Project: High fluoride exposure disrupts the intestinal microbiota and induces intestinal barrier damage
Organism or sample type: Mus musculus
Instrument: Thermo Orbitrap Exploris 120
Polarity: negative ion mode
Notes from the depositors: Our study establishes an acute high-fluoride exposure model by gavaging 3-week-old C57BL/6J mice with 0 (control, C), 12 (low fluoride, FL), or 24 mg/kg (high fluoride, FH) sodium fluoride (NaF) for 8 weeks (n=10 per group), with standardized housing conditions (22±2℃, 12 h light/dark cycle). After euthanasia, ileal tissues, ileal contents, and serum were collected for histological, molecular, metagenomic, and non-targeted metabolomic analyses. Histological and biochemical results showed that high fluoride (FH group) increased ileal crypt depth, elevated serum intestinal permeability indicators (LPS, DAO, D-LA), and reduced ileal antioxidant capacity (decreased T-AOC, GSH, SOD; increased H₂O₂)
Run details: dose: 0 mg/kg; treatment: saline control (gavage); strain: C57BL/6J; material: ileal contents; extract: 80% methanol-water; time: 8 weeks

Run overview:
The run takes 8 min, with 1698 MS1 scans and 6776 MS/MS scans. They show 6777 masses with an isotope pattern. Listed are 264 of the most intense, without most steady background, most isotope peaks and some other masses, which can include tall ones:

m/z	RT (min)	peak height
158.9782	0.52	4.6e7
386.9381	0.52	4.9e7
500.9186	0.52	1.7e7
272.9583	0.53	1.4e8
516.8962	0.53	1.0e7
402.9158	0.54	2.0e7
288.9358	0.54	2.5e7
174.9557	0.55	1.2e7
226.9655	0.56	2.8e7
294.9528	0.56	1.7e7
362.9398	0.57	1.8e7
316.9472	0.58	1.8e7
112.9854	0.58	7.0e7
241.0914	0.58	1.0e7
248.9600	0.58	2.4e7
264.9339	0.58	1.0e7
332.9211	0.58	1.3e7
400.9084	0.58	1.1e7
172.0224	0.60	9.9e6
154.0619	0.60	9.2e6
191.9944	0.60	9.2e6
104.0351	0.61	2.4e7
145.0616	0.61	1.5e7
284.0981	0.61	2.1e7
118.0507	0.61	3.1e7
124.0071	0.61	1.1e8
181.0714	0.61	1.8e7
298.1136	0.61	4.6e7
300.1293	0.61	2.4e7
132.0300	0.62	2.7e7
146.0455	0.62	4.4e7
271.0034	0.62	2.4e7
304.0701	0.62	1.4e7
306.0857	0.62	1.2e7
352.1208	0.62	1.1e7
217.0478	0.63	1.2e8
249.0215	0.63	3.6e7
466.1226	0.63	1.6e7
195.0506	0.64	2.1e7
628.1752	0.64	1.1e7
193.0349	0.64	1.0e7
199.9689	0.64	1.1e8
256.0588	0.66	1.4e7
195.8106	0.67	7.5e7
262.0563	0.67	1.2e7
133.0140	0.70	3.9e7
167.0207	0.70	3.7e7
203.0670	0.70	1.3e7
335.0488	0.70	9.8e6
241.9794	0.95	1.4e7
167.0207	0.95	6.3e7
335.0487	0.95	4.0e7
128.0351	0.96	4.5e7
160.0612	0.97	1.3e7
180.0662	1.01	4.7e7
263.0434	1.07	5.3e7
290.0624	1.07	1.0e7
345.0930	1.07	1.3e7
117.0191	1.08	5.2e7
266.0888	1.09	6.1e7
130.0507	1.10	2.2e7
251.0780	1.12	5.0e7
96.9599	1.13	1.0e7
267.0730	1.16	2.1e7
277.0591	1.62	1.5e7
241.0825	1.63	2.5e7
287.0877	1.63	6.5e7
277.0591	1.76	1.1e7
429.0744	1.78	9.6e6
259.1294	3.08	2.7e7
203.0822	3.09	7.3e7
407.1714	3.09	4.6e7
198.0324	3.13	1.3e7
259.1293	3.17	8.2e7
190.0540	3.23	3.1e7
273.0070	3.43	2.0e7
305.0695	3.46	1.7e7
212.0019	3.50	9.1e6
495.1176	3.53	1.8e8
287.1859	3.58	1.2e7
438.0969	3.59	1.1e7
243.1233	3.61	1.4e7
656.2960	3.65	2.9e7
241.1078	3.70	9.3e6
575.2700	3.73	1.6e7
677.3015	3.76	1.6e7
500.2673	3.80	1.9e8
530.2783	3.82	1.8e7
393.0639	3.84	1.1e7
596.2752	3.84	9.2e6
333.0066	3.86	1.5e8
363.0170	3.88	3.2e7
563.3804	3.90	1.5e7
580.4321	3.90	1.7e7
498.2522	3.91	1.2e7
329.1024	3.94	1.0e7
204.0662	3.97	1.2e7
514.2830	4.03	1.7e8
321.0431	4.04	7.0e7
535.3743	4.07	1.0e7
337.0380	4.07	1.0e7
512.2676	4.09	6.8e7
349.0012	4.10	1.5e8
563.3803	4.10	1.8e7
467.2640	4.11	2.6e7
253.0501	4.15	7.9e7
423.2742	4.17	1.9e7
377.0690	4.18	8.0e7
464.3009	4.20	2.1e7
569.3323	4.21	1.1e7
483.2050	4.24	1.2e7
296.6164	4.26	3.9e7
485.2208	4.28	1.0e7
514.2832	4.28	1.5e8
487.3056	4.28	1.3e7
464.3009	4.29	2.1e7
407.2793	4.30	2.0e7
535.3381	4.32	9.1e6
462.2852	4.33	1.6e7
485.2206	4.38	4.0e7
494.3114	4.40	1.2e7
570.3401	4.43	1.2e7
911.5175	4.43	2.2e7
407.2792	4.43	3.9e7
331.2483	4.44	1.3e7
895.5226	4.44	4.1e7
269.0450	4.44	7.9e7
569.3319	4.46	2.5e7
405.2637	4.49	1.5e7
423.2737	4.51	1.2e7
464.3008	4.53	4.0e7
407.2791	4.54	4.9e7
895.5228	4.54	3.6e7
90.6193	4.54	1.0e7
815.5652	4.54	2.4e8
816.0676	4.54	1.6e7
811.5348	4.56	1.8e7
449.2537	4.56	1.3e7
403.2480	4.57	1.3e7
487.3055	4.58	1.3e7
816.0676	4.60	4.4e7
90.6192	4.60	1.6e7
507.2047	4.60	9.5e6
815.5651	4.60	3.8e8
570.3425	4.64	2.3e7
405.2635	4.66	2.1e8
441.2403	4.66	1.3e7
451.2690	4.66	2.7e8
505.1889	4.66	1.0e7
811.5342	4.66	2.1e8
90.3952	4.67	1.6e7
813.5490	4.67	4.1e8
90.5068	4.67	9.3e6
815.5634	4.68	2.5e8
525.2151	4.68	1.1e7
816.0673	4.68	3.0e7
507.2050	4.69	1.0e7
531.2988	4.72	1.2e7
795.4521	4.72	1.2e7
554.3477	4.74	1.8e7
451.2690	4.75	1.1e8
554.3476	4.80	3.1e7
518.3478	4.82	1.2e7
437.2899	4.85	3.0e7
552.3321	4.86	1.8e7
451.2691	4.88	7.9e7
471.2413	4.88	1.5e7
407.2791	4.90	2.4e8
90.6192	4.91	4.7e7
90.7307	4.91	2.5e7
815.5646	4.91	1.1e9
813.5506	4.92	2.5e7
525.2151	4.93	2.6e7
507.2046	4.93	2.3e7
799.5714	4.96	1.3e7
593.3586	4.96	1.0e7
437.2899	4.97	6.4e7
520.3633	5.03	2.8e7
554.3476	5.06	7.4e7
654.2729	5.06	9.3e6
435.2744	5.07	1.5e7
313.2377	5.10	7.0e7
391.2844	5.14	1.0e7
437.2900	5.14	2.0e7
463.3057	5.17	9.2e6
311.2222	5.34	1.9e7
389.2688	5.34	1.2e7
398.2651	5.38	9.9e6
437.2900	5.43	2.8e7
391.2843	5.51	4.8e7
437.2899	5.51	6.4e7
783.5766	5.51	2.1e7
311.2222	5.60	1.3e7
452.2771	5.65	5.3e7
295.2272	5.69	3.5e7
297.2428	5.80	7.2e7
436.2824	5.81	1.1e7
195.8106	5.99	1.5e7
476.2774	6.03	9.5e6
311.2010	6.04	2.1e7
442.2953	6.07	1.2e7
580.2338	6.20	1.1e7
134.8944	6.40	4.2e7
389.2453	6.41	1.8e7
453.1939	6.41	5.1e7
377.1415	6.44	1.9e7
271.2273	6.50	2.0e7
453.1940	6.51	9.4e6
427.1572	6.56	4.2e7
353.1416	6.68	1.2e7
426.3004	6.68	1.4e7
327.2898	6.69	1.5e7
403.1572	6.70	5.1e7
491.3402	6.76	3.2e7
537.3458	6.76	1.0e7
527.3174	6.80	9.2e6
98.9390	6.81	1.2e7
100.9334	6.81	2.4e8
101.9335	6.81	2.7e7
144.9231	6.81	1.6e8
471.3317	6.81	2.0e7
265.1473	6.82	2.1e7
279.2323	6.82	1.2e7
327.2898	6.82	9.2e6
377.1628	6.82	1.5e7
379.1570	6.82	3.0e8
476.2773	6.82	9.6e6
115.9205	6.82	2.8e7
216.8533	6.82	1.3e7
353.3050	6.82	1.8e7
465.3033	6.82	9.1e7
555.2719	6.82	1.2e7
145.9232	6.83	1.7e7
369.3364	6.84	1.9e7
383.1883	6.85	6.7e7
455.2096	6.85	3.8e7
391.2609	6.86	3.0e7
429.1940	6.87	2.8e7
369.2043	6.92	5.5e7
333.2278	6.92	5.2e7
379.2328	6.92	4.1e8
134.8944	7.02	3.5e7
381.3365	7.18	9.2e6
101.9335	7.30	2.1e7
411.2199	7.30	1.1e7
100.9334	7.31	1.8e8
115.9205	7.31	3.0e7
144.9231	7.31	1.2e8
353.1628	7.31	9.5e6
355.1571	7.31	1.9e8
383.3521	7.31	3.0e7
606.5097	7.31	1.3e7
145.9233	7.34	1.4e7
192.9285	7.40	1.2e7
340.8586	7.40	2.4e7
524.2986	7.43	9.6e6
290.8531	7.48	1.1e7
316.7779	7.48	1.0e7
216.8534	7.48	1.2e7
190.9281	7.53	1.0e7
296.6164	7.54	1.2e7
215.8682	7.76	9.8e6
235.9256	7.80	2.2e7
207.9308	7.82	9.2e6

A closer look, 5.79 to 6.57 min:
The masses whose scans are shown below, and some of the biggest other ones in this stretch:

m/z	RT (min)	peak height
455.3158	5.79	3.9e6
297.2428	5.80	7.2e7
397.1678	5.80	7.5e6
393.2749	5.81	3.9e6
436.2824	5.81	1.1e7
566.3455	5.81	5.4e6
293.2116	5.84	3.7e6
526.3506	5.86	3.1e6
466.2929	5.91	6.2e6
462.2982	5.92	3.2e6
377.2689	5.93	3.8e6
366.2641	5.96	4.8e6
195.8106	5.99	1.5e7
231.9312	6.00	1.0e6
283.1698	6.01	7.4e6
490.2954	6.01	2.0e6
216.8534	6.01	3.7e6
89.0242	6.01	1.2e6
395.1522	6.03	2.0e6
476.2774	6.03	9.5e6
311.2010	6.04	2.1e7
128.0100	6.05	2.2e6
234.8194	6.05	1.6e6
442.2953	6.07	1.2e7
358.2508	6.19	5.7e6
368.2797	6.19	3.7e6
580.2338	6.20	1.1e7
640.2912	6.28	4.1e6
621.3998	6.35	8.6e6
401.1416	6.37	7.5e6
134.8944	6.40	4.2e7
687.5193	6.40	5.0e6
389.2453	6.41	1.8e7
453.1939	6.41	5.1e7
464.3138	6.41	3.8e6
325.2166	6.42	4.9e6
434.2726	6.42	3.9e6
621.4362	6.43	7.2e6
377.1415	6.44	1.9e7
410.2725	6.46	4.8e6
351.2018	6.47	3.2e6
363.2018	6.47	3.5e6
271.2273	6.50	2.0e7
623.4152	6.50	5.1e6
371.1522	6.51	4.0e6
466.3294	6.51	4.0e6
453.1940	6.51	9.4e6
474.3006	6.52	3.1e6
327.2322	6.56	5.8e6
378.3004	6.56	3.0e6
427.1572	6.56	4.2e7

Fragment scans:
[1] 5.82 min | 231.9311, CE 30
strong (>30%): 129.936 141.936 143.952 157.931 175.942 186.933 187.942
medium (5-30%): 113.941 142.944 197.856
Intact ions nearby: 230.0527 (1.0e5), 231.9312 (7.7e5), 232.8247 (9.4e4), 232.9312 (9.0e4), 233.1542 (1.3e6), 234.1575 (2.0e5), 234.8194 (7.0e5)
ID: Likely inorganic or metal-containing ion.

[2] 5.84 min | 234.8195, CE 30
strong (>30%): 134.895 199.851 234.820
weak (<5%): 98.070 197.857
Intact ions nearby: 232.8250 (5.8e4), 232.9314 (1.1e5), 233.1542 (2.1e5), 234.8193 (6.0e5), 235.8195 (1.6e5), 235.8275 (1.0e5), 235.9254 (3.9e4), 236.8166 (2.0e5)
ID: Likely inorganic or metal-containing ion.

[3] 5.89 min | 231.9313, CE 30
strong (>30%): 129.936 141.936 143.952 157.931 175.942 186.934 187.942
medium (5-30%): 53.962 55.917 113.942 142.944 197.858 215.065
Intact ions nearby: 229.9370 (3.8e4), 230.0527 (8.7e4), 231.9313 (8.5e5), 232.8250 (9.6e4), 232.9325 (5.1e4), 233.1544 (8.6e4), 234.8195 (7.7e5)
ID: Likely inorganic or metal-containing ion.

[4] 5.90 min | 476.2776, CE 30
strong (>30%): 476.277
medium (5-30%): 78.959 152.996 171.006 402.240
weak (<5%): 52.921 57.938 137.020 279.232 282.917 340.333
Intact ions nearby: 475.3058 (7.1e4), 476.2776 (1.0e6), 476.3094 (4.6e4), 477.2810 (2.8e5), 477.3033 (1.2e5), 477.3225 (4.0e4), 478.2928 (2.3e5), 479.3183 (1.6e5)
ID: Ion formula C23H43NO7P-; adduct and structure open.
Annotated peaks:
- 476.277: precursor
- 402.240: C20H37NO5P- (C3H6O2 lost)
- 279.232: C18H31O2- (C5H12NO5P lost)
- 171.006: C3H8O6P-
- 152.996: C3H6O5P-
- 78.959: O3P-

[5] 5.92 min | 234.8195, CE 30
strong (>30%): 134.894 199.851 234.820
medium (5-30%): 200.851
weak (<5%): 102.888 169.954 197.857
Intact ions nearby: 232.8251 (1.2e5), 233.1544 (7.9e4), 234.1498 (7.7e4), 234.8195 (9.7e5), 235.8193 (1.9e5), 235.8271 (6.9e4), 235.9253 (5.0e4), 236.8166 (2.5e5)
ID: Likely inorganic or metal-containing ion.

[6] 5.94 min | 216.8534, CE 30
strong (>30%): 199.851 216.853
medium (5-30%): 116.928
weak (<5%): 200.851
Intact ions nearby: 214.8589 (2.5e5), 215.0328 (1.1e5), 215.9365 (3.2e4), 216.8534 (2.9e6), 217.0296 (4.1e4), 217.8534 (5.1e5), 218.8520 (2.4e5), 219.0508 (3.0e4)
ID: Likely inorganic or metal-containing ion.

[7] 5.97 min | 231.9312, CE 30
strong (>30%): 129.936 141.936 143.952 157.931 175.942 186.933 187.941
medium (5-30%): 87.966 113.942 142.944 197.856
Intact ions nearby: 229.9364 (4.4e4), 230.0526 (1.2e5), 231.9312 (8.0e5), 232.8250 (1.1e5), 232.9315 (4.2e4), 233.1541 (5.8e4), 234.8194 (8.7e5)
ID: Likely inorganic or metal-containing ion.

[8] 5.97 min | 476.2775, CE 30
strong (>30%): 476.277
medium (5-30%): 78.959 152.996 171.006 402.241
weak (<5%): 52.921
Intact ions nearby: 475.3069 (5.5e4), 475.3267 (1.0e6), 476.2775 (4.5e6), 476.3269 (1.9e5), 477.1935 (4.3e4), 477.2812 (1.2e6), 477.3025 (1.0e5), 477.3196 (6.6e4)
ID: Ion formula C23H43NO7P-; adduct and structure open. Class: Glycerophospholipids.
Annotated peaks:
- 476.277: precursor
- 402.241: C20H37NO5P- (C3H6O2 lost)
- 171.006: C3H8O6P-
- 152.996: C3H6O5P-
- 78.959: O3P-

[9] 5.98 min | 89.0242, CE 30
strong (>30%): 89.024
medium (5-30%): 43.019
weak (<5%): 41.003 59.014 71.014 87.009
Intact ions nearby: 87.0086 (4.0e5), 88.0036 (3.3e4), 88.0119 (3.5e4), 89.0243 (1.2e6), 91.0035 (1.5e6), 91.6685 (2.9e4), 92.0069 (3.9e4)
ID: Ion formula C3H5O3-; adduct and structure open. May be an in-source fragment.
Annotated peaks:
- 89.024: precursor
- 71.014: C3H3O2- (H2O lost)
- 59.014: C2H3O2- (CH2O lost)
- 43.019: C2H3O- (CH2O2 lost)
- 41.003: C2HO- (CH4O2 lost)

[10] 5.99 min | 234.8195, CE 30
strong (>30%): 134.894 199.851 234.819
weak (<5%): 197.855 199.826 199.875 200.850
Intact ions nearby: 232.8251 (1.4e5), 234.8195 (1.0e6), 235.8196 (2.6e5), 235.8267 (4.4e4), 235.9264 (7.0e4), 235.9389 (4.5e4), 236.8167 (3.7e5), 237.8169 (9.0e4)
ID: Likely inorganic or metal-containing ion.

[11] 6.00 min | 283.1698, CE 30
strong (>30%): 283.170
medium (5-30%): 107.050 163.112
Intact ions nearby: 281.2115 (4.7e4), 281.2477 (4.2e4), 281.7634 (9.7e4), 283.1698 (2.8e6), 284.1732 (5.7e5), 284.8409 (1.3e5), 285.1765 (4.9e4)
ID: C19H23O2-; most likely C19H24O2 as [M-H]-. No structure assigned. Class: Benzene and substituted derivatives.
Annotated peaks:
- 283.170: precursor
- 163.112: C11H15O- (C8H8O lost)
- 107.050: C7H7O- (C12H16O lost)
Possible structures for C19H24O2 [M-H]- (probability):
- Cc1ccc(O)c(Cc2cc(C)cc(C(C)(C)C)c2O)c1, p=47%
- not listed, p=53%

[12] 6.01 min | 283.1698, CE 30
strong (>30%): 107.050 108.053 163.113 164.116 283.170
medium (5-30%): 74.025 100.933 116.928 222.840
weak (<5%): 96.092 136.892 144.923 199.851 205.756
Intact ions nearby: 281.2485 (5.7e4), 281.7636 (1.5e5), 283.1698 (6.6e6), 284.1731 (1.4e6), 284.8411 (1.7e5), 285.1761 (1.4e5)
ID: C19H23O2-; most likely C19H24O2 as [M-H]-. No structure assigned. Class: Benzene and substituted derivatives.
Annotated peaks:
- 283.170: precursor
- 163.113: C11H15O- (C8H8O lost)
- 107.050: C7H7O- (C12H16O lost)
Possible structures for C19H24O2 [M-H]- (probability):
- Cc1ccc(O)c(Cc2cc(C)cc(C(C)(C)C)c2O)c1, p=38%
- not listed, p=62%

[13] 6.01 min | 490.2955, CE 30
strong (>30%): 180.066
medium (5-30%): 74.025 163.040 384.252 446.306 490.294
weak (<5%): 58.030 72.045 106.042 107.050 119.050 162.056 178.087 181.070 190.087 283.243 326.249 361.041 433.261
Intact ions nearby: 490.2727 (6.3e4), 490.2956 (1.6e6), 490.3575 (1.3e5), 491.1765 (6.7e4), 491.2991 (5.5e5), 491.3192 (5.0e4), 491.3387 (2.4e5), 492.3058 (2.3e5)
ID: C31H40NO4-; most likely C31H41NO4 as [M-H]-. No structure assigned. Class: Carboxylic acids and derivatives.
Annotated peaks:
- 490.294: precursor
- 446.306: C30H40NO2- (CO2 lost)
- 180.066: C9H10NO3-
- 178.087: C10H12NO2-
- 163.040: C9H7O3-
- 74.025: C2H4NO2-

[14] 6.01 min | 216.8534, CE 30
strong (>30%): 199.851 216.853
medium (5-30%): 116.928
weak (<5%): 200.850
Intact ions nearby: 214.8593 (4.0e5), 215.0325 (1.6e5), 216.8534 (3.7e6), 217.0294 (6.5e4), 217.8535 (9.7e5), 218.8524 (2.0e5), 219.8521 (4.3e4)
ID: Likely inorganic or metal-containing ion.

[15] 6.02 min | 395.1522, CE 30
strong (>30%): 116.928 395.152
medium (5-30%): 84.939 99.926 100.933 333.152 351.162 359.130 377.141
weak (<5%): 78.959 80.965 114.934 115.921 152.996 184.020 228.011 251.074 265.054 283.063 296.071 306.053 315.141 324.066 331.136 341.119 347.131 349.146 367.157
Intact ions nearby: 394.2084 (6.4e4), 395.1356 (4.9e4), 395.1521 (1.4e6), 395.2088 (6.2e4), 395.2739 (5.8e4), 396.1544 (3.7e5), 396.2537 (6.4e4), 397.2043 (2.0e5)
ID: Precursor loses H2O to 377.141, 2 H2O to 359.130, CO2 to 351.162. Formula: undetermined. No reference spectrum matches.

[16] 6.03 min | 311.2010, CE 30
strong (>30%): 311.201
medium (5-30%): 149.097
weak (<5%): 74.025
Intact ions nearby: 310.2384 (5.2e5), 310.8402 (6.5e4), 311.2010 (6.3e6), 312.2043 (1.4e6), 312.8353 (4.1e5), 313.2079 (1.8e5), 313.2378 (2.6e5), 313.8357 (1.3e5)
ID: C21H27O2-; most likely C21H28O2 as [M-H]-. No structure assigned. Class: Benzene and substituted derivatives. This scan alone may not settle the call.
Annotated peaks:
- 311.201: precursor
- 149.097: C10H13O- (C11H14O lost)
Possible structures for C21H28O2 [M-H]- (probability):
- 2-[(3,5-diethyl-2-hydroxyphenyl)methyl]-4,6-diethylphenol, CCc1cc(CC)c(O)c(Cc2cc(CC)cc(CC)c2O)c1, p=11%
- Cc1ccc(C(C)C)c(O)c1Cc1c(C)ccc(C(C)C)c1O, p=8%
- 4-tert-butyl-2-[(5-tert-butyl-2-hydroxyphenyl)methyl]phenol, CC(C)(C)c1ccc(O)c(Cc2cc(C(C)(C)C)ccc2O)c1, p=6%
- Cc1cc(Cc2cc(C)c(C(C)C)cc2O)c(O)cc1C(C)C, p=5%
- 2-tert-butyl-6-[(3-tert-butyl-2-hydroxyphenyl)methyl]phenol, CC(C)(C)c1cccc(Cc2cccc(C(C)(C)C)c2O)c1O, p=3%
- not listed, p=67%

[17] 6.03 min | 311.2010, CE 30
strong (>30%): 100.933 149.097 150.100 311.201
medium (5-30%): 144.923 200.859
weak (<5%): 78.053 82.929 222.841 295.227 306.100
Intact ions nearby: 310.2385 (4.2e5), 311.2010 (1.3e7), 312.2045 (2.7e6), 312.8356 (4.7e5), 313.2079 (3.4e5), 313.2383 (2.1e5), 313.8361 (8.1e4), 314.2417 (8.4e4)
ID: C21H27O2-; most likely C21H28O2 as [M-H]-. No structure assigned.

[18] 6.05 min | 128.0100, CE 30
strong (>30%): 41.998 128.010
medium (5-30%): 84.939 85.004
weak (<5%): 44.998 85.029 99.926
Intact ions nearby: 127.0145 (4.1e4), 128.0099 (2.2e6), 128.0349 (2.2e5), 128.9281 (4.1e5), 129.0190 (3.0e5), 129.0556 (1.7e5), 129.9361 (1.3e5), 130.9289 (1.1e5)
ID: Ion formula C3H2N3O3-; adduct and structure open.
Annotated peaks:
- 128.010: precursor
- 85.004: C2HN2O2- (HNCO lost)
- 41.998: CNO- (C2H2N2O2 lost)

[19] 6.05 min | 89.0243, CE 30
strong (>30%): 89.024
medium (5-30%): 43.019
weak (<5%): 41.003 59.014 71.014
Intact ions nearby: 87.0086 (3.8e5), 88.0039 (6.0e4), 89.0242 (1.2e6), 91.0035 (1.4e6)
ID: Ion formula C3H5O3-; adduct and structure open. May be an in-source fragment.
Annotated peaks:
- 89.024: precursor
- 71.014: C3H3O2- (H2O lost)
- 59.014: C2H3O2- (CH2O lost)
- 43.019: C2H3O- (CH2O2 lost)
- 41.003: C2HO- (CH4O2 lost)

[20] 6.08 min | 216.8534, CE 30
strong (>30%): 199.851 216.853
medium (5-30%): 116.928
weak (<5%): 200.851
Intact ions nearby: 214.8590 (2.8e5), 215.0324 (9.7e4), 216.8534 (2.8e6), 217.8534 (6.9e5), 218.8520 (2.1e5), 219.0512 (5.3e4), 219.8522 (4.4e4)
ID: Likely inorganic or metal-containing ion.

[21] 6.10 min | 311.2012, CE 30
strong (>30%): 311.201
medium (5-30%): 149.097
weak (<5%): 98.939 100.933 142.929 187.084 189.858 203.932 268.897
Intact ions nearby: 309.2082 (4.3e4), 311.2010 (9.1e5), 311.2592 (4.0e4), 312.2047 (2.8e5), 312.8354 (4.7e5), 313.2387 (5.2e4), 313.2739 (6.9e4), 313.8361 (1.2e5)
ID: C21H27O2-; most likely C21H28O2 as [M-H]-. No structure assigned. Class: Benzene and substituted derivatives.
Annotated peaks:
- 311.201: precursor
- 149.097: C10H13O- (C11H14O lost)
Possible structures for C21H28O2 [M-H]- (probability):
- 2-[(3,5-diethyl-2-hydroxyphenyl)methyl]-4,6-diethylphenol, CCc1cc(CC)c(O)c(Cc2cc(CC)cc(CC)c2O)c1, p=10%
- 4-tert-butyl-2-[(5-tert-butyl-2-hydroxyphenyl)methyl]phenol, CC(C)(C)c1ccc(O)c(Cc2cc(C(C)(C)C)ccc2O)c1, p=7%
- 2-tert-butyl-6-[(3-tert-butyl-2-hydroxyphenyl)methyl]phenol, CC(C)(C)c1cccc(Cc2cccc(C(C)(C)C)c2O)c1O, p=5%
- 2-tert-butyl-4-[(3-tert-butyl-4-hydroxyphenyl)methyl]phenol, CC(C)(C)c1cc(Cc2ccc(O)c(C(C)(C)C)c2)ccc1O, p=4%
- Cc1cc(O)c(C(C)C)cc1Cc1cc(C(C)C)c(O)cc1C, p=4%
- not listed, p=70%

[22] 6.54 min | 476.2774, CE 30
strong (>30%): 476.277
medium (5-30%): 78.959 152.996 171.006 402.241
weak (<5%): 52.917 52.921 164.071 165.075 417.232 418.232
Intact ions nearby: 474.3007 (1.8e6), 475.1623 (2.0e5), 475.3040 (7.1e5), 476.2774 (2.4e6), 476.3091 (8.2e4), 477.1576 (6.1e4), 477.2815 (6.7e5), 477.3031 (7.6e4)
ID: Ion formula C23H43NO7P-; adduct and structure open. Class: Glycerophospholipids.
Annotated peaks:
- 476.277: precursor
- 402.241: C20H37NO5P- (C3H6O2 lost)
- 171.006: C3H8O6P-
- 164.071: C9H10NO2-
- 152.996: C3H6O5P-
- 78.959: O3P-

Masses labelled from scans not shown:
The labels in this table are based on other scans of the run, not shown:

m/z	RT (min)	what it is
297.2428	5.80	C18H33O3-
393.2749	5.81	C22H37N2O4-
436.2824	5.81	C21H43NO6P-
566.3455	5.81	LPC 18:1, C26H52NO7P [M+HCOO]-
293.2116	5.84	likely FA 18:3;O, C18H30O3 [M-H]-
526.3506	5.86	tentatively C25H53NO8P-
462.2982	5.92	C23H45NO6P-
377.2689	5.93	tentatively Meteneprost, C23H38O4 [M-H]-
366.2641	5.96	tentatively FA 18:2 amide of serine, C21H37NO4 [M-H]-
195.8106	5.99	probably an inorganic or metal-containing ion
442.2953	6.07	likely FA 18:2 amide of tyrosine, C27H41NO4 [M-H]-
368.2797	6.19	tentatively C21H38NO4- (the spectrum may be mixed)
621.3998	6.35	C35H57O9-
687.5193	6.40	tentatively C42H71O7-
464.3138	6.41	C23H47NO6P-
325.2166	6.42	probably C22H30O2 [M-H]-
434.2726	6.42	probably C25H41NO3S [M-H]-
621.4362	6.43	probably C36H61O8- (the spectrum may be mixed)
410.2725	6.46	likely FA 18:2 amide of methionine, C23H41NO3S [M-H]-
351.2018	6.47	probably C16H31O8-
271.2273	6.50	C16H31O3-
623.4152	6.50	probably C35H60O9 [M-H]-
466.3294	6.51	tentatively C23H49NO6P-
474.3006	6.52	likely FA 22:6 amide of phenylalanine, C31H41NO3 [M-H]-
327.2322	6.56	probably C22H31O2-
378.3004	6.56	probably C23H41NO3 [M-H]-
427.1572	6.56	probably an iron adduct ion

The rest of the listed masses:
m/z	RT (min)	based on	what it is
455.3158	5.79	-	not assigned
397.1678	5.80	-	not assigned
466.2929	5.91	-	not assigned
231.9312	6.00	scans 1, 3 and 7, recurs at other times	probably an inorganic or metal-containing ion (perhaps background, or a peak's tail)
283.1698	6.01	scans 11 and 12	probably C19H24O2 [M-H]-
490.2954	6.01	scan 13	probably C31H41NO4 [M-H]-
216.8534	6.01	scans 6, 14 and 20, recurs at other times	probably an inorganic or metal-containing ion (perhaps background, or a peak's tail)
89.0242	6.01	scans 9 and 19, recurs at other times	C3H5O3- (perhaps background, or a peak's tail)
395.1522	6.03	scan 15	not assigned
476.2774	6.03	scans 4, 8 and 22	C23H43NO7P-
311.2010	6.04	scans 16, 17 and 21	probably C21H28O2 [M-H]-
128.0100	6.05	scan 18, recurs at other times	C3H2N3O3- (perhaps background, or a peak's tail)
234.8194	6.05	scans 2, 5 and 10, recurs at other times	probably an inorganic or metal-containing ion (perhaps background, or a peak's tail)
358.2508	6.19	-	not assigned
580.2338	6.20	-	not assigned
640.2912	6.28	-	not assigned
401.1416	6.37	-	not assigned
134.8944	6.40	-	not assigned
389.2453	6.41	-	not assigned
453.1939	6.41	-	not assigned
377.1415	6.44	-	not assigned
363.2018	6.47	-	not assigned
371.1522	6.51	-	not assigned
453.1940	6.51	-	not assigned